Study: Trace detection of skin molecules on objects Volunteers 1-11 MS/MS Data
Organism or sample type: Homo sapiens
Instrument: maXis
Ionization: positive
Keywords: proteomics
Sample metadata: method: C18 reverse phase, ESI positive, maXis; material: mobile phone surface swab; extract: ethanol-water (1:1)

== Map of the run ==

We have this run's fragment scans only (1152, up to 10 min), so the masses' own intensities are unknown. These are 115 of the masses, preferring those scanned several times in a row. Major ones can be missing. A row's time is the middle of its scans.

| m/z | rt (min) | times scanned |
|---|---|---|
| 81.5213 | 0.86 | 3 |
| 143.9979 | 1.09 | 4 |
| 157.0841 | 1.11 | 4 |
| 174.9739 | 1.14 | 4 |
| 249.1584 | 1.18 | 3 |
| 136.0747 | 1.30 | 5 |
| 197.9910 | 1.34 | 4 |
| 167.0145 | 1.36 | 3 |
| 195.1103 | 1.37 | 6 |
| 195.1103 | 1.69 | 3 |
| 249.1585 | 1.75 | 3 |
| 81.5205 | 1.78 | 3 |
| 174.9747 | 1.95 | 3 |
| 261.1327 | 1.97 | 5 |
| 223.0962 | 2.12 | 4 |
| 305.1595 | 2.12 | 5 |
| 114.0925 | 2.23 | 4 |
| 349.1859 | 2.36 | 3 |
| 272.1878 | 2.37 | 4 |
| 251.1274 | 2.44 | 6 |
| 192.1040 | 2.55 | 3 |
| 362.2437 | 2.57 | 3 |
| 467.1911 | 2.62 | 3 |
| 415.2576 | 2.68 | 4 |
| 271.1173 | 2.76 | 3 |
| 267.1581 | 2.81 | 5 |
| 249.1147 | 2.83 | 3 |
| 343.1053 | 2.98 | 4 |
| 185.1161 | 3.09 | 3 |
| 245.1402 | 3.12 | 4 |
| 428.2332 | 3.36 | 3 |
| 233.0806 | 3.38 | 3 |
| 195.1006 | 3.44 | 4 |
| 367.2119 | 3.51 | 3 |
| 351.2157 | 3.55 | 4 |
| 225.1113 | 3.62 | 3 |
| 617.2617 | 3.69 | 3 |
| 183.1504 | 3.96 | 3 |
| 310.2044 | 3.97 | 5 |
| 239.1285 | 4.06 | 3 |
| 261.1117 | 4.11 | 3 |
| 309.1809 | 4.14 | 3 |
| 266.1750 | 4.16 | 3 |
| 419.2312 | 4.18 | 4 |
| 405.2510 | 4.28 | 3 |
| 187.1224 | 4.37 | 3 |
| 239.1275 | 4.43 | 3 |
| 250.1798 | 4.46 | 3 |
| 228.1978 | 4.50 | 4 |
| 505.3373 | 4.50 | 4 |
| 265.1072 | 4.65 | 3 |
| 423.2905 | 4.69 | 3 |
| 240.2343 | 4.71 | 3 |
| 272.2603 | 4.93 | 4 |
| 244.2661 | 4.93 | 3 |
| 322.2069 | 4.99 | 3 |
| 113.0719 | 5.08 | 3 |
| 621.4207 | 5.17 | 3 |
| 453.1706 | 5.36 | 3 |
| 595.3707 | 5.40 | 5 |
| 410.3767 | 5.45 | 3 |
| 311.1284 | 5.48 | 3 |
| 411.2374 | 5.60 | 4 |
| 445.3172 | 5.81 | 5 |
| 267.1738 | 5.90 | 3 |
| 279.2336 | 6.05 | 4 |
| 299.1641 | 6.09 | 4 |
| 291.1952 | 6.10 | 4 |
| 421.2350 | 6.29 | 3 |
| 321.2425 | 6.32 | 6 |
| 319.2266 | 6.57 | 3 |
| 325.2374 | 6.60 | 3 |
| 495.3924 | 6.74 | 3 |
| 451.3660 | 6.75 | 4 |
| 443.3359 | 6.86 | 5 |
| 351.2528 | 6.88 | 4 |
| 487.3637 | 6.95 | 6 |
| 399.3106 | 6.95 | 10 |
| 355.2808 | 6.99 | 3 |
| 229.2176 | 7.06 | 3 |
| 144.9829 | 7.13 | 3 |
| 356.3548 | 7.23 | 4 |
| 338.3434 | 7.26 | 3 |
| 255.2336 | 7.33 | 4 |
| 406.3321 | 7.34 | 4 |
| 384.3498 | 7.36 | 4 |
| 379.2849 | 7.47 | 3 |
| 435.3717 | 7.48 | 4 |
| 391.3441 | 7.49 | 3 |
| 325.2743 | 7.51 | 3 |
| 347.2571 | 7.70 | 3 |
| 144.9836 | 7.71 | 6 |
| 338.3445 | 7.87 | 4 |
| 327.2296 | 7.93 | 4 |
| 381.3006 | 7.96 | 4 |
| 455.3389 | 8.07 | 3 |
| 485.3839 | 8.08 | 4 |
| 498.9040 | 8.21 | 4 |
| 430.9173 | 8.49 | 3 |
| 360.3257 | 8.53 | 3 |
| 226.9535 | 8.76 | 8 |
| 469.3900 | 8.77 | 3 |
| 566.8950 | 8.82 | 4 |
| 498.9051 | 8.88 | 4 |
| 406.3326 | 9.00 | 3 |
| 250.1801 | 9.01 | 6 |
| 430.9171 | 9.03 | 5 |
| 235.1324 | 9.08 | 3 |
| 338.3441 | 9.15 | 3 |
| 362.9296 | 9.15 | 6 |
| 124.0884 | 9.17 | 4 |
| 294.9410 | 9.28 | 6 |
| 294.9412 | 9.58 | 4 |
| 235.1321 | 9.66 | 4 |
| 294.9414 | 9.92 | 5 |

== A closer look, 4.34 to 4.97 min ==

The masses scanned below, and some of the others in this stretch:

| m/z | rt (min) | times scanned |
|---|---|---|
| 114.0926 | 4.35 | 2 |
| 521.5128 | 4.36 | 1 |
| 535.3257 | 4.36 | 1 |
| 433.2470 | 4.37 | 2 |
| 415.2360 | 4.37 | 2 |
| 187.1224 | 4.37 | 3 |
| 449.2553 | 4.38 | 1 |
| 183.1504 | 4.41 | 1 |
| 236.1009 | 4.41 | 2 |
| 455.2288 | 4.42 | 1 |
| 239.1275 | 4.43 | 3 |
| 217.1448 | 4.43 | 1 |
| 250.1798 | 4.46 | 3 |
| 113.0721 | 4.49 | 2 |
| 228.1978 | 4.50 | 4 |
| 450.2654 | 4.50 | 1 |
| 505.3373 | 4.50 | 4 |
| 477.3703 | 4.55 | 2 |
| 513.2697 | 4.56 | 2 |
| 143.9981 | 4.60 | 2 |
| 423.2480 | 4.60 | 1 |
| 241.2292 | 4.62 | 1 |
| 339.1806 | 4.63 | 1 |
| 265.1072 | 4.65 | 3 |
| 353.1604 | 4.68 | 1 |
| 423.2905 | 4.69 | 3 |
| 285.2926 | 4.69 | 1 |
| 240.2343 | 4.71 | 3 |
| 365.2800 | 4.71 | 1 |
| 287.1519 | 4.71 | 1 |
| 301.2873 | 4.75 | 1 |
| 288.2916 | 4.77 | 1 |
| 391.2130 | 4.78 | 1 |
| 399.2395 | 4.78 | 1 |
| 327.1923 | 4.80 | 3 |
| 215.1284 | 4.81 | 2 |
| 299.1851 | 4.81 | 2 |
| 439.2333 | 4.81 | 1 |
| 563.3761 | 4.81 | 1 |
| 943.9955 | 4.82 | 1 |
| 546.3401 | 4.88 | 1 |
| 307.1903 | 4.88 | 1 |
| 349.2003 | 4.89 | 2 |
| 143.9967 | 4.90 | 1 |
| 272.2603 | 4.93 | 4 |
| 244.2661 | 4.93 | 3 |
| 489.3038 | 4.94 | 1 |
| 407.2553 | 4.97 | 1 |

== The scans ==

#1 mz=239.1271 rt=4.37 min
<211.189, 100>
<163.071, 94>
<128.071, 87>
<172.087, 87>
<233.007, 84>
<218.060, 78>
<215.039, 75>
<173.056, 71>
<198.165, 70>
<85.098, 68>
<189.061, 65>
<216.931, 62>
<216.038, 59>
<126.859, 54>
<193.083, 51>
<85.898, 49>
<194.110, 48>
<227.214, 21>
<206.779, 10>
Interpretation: Losses from the precursor: C2H6O to 193.083.

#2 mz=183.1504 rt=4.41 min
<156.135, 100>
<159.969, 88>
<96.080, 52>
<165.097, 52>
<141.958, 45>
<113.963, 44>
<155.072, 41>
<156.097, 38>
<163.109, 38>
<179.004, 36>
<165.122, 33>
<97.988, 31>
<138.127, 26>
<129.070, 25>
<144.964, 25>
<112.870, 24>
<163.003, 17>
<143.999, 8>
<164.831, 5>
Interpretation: Tentative composition C10H19N2O+. Another ion of the same compound would help confirm this. Much of the strong signal is not assigned to this ion.

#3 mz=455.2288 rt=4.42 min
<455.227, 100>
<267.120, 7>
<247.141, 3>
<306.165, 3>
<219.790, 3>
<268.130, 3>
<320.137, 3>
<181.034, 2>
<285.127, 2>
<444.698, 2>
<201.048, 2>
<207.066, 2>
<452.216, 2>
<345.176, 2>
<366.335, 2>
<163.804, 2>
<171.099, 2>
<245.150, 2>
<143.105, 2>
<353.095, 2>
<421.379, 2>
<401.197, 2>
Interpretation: Ion formula C21H36NaO9+; adduct and structure open. Another ion of the same compound would help confirm this.

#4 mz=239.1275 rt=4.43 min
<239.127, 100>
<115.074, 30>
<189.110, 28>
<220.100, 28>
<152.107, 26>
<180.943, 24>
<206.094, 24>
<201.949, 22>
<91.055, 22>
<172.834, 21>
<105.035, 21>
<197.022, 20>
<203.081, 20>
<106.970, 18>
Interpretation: Tentative composition C11H20NaO4+. Another ion of the same compound would help confirm this.

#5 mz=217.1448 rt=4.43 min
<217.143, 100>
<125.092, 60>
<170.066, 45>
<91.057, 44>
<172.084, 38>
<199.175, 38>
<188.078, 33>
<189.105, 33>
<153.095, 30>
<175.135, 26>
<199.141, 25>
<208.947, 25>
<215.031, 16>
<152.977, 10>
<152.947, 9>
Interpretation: Tentative composition C11H21O4+. A better scan would help confirm this. Much of the strong signal is not assigned to this ion.

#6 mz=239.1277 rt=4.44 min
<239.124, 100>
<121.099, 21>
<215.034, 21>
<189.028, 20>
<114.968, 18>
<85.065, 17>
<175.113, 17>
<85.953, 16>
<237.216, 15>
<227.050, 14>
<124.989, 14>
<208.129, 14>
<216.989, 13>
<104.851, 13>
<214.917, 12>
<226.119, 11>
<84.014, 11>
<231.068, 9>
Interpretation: Tentative composition C11H20NaO4+. Another ion of the same compound would help confirm this. Much of the strong signal is not assigned to this ion.

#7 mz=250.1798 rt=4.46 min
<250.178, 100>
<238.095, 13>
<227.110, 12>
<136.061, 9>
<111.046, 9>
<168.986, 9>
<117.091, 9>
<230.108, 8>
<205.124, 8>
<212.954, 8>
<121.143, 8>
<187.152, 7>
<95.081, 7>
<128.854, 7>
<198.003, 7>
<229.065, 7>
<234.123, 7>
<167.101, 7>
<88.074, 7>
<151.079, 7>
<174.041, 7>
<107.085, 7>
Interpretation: Ion formula C13H25NNaO2+; adduct and structure open. Another ion of the same compound would help confirm this.

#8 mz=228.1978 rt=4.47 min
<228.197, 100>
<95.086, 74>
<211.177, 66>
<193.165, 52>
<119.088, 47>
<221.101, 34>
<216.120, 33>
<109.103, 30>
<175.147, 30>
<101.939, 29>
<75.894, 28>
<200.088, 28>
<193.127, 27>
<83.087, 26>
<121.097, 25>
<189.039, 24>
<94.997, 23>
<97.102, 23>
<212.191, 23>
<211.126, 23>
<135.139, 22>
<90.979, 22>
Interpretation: Ion formula C13H26NO2+; adduct and structure open. Much of the strong signal is not assigned to this ion.

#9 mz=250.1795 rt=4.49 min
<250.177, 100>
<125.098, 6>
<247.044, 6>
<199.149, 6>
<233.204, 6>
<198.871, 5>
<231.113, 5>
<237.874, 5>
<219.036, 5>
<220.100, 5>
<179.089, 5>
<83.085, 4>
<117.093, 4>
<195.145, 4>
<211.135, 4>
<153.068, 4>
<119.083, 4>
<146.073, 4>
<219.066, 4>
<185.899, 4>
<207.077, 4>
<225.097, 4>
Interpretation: Ion formula C13H25NNaO2+; adduct and structure open. Another ion of the same compound would help confirm this.

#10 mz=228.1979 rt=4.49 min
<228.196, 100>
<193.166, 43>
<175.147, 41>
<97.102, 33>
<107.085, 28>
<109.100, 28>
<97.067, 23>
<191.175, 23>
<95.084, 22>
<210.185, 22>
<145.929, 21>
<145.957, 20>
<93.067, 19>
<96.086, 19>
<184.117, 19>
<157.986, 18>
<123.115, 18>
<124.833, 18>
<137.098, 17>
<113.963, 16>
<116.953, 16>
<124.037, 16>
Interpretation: Ion formula C13H26NO2+; adduct and structure open. Much of the strong signal is not assigned to this ion.

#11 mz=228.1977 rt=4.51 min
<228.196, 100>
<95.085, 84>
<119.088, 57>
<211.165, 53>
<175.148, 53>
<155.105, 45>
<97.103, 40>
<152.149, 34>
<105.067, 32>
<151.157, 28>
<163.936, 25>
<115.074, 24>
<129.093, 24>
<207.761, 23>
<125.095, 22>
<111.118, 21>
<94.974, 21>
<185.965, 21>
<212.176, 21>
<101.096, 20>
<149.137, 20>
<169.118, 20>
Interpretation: Ion formula C13H26NO2+; adduct and structure open.

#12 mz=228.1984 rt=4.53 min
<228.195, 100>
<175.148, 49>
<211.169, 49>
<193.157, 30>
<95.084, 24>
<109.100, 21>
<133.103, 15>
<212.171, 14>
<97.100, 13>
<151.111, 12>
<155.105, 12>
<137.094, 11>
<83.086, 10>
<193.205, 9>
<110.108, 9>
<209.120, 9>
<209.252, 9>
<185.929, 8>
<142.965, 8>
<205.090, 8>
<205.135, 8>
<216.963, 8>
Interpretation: Ion formula C13H26NO2+; adduct and structure open.

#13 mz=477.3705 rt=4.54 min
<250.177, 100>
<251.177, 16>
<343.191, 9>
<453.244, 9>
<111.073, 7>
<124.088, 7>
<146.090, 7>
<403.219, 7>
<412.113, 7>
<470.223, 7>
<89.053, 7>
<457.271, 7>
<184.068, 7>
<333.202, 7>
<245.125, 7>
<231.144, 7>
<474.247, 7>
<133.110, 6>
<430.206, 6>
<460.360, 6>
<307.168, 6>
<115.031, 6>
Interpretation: [2M+Na]+ of C13H25NO2, probably 1-(heptan-2-ylamino)cyclopentane-1-carboxylic acid, CCCCCC(C)NC1(C(=O)O)CCCC1. Another ion of the same compound would help confirm this. Estimated probability 0.74.
Annotated peaks: 250.177 C13H25NNaO2+; 333.202 C18H30NaO4+

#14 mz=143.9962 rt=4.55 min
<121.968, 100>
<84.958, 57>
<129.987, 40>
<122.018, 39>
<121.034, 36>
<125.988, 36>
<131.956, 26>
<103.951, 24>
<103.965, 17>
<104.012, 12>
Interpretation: Likely inorganic or metal-containing ion. A better scan would help confirm this. Estimated probability 0.56.

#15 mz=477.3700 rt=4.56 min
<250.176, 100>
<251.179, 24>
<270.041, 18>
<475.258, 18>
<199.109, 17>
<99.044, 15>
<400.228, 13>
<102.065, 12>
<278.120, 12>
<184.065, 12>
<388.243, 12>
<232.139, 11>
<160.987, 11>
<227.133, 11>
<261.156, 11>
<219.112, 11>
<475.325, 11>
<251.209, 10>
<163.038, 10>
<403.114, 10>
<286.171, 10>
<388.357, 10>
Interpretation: Ion formula C26H50N2NaO4+; adduct and structure open. Another ion of the same compound would help confirm this.

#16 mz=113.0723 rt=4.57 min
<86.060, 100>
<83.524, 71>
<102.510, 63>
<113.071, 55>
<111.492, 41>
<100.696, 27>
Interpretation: Ion formula C5H9N2O+; adduct and structure open. A better scan would help confirm this. Much of the strong signal is not assigned to this ion.

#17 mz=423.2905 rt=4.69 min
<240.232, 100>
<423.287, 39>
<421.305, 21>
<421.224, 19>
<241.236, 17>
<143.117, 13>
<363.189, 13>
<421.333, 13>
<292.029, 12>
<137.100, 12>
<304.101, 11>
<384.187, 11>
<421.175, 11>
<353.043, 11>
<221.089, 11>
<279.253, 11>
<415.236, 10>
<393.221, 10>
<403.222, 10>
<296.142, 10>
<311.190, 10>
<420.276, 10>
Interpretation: Likely CCCCCCCCCCCC(=O)NCCC[N+](C)(C)CC(O)CS(=O)(=O)[O-] or a close isomer (C20H42N2O5S, [M+H]+).

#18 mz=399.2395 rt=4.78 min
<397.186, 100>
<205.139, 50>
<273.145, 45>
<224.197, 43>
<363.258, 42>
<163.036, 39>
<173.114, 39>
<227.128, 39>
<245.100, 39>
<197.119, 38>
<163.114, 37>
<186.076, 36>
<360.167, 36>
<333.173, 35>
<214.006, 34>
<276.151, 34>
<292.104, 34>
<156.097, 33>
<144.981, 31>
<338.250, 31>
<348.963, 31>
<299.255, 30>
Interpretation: Losses from the precursor: HCl to 363.258.

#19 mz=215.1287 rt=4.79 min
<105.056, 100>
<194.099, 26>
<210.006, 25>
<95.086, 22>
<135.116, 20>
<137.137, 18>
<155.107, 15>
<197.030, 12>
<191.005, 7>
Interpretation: Low-mass fragments fit 155.107 C9H15O2+, 135.116 C10H15+, 95.086 C7H11+.

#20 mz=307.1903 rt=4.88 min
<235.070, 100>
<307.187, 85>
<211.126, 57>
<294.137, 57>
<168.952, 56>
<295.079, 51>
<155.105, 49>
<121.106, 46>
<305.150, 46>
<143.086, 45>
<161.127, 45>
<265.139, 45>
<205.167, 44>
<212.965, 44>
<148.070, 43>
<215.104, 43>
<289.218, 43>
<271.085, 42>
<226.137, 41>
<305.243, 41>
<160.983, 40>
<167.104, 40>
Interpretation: Losses from the precursor: C3H6 to 265.139. Low-mass fragments fit 143.086 C11H11+.

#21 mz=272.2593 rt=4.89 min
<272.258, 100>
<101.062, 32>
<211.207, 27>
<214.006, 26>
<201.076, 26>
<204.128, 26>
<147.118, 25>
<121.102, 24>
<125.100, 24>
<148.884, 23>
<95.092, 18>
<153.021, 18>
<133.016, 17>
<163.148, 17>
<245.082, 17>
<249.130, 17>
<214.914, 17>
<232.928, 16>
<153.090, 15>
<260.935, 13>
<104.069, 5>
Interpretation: Tentative composition C16H34NO2+. A better scan would help confirm this. Much of the strong signal is not assigned to this ion.

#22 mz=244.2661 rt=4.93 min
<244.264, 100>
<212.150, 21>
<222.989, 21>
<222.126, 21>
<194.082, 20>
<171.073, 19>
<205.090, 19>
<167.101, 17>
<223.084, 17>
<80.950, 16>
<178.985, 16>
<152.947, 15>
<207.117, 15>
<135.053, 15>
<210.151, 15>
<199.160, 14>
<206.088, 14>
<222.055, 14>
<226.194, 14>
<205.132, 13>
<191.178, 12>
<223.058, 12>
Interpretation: Tentative composition C15H34NO+. Much of the strong signal is not assigned to this ion.

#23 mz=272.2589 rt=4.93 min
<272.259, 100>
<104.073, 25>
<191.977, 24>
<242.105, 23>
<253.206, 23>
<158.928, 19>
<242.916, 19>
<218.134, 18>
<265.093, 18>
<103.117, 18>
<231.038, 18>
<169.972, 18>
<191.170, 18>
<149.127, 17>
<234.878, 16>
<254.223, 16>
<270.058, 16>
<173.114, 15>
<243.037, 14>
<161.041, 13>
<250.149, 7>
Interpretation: Ion formula C16H34NO2+; adduct and structure open. A better scan would help confirm this. Much of the strong signal is not assigned to this ion.

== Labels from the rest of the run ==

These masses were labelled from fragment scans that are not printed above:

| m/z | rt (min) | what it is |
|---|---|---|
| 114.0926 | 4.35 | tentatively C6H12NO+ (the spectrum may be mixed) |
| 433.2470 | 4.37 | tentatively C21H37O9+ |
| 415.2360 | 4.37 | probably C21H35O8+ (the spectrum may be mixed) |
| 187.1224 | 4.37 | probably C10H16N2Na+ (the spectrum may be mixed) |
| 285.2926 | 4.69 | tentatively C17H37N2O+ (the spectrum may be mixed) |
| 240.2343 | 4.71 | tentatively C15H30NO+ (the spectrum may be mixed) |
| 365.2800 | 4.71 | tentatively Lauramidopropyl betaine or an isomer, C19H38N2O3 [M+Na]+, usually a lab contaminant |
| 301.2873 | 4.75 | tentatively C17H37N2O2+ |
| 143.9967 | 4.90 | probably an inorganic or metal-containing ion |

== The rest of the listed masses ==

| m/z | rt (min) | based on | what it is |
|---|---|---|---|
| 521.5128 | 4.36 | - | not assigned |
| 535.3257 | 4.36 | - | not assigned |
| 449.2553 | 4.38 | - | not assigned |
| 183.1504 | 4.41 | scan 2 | tentatively C10H19N2O+ (the spectrum may be mixed) |
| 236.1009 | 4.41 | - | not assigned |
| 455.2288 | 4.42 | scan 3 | probably C21H36NaO9+ |
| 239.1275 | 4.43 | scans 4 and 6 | tentatively C11H20NaO4+ |
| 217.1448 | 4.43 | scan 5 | tentatively C11H21O4+ (the spectrum may be mixed) |
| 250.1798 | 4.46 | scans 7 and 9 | probably C13H25NNaO2+ |
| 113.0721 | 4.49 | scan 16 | probably C5H9N2O+ (the spectrum may be mixed) |
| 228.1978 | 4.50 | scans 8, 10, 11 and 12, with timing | probably [M+H]+ of the molecule that gives 477.3703 (C13H25NO2) |
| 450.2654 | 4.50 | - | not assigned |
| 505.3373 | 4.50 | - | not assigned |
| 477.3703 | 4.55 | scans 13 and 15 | likely 1-(heptan-2-ylamino)cyclopentane-1-carboxylic acid, C13H25NO2 [2M+Na]+ |
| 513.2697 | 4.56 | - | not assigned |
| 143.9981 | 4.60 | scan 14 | probably an inorganic or metal-containing ion |
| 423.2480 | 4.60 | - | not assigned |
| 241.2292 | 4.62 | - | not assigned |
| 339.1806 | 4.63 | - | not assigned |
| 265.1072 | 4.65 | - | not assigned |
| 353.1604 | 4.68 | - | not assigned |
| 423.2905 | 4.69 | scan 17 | likely CCCCCCCCCCCC(=O)NCCC[N+](C)(C)CC(O)CS(=O)(=O)[O-] or an isomer, C20H42N2O5S [M+H]+, usually a lab contaminant |
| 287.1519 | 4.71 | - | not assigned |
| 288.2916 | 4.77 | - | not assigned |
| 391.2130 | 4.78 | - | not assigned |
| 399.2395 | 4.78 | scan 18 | not assigned |
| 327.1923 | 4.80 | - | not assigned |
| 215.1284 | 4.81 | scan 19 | not assigned |
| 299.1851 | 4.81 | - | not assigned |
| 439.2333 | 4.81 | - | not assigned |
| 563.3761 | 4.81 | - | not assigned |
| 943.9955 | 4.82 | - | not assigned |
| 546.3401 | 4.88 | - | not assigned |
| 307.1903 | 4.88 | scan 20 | not assigned |
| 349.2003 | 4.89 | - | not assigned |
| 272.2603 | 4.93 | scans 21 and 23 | tentatively C16H34NO2+ (the spectrum may be mixed) |
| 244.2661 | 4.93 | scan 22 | tentatively C15H34NO+ (the spectrum may be mixed) |
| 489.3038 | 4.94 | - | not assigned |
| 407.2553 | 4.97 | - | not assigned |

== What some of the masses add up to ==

- At 4.55 min, 2 masses probably come from one molecule, likely 1-(heptan-2-ylamino)cyclopentane-1-carboxylic acid (C13H25NO2): 477.3703 [2M+Na]+ and 228.1978 [M+H]+.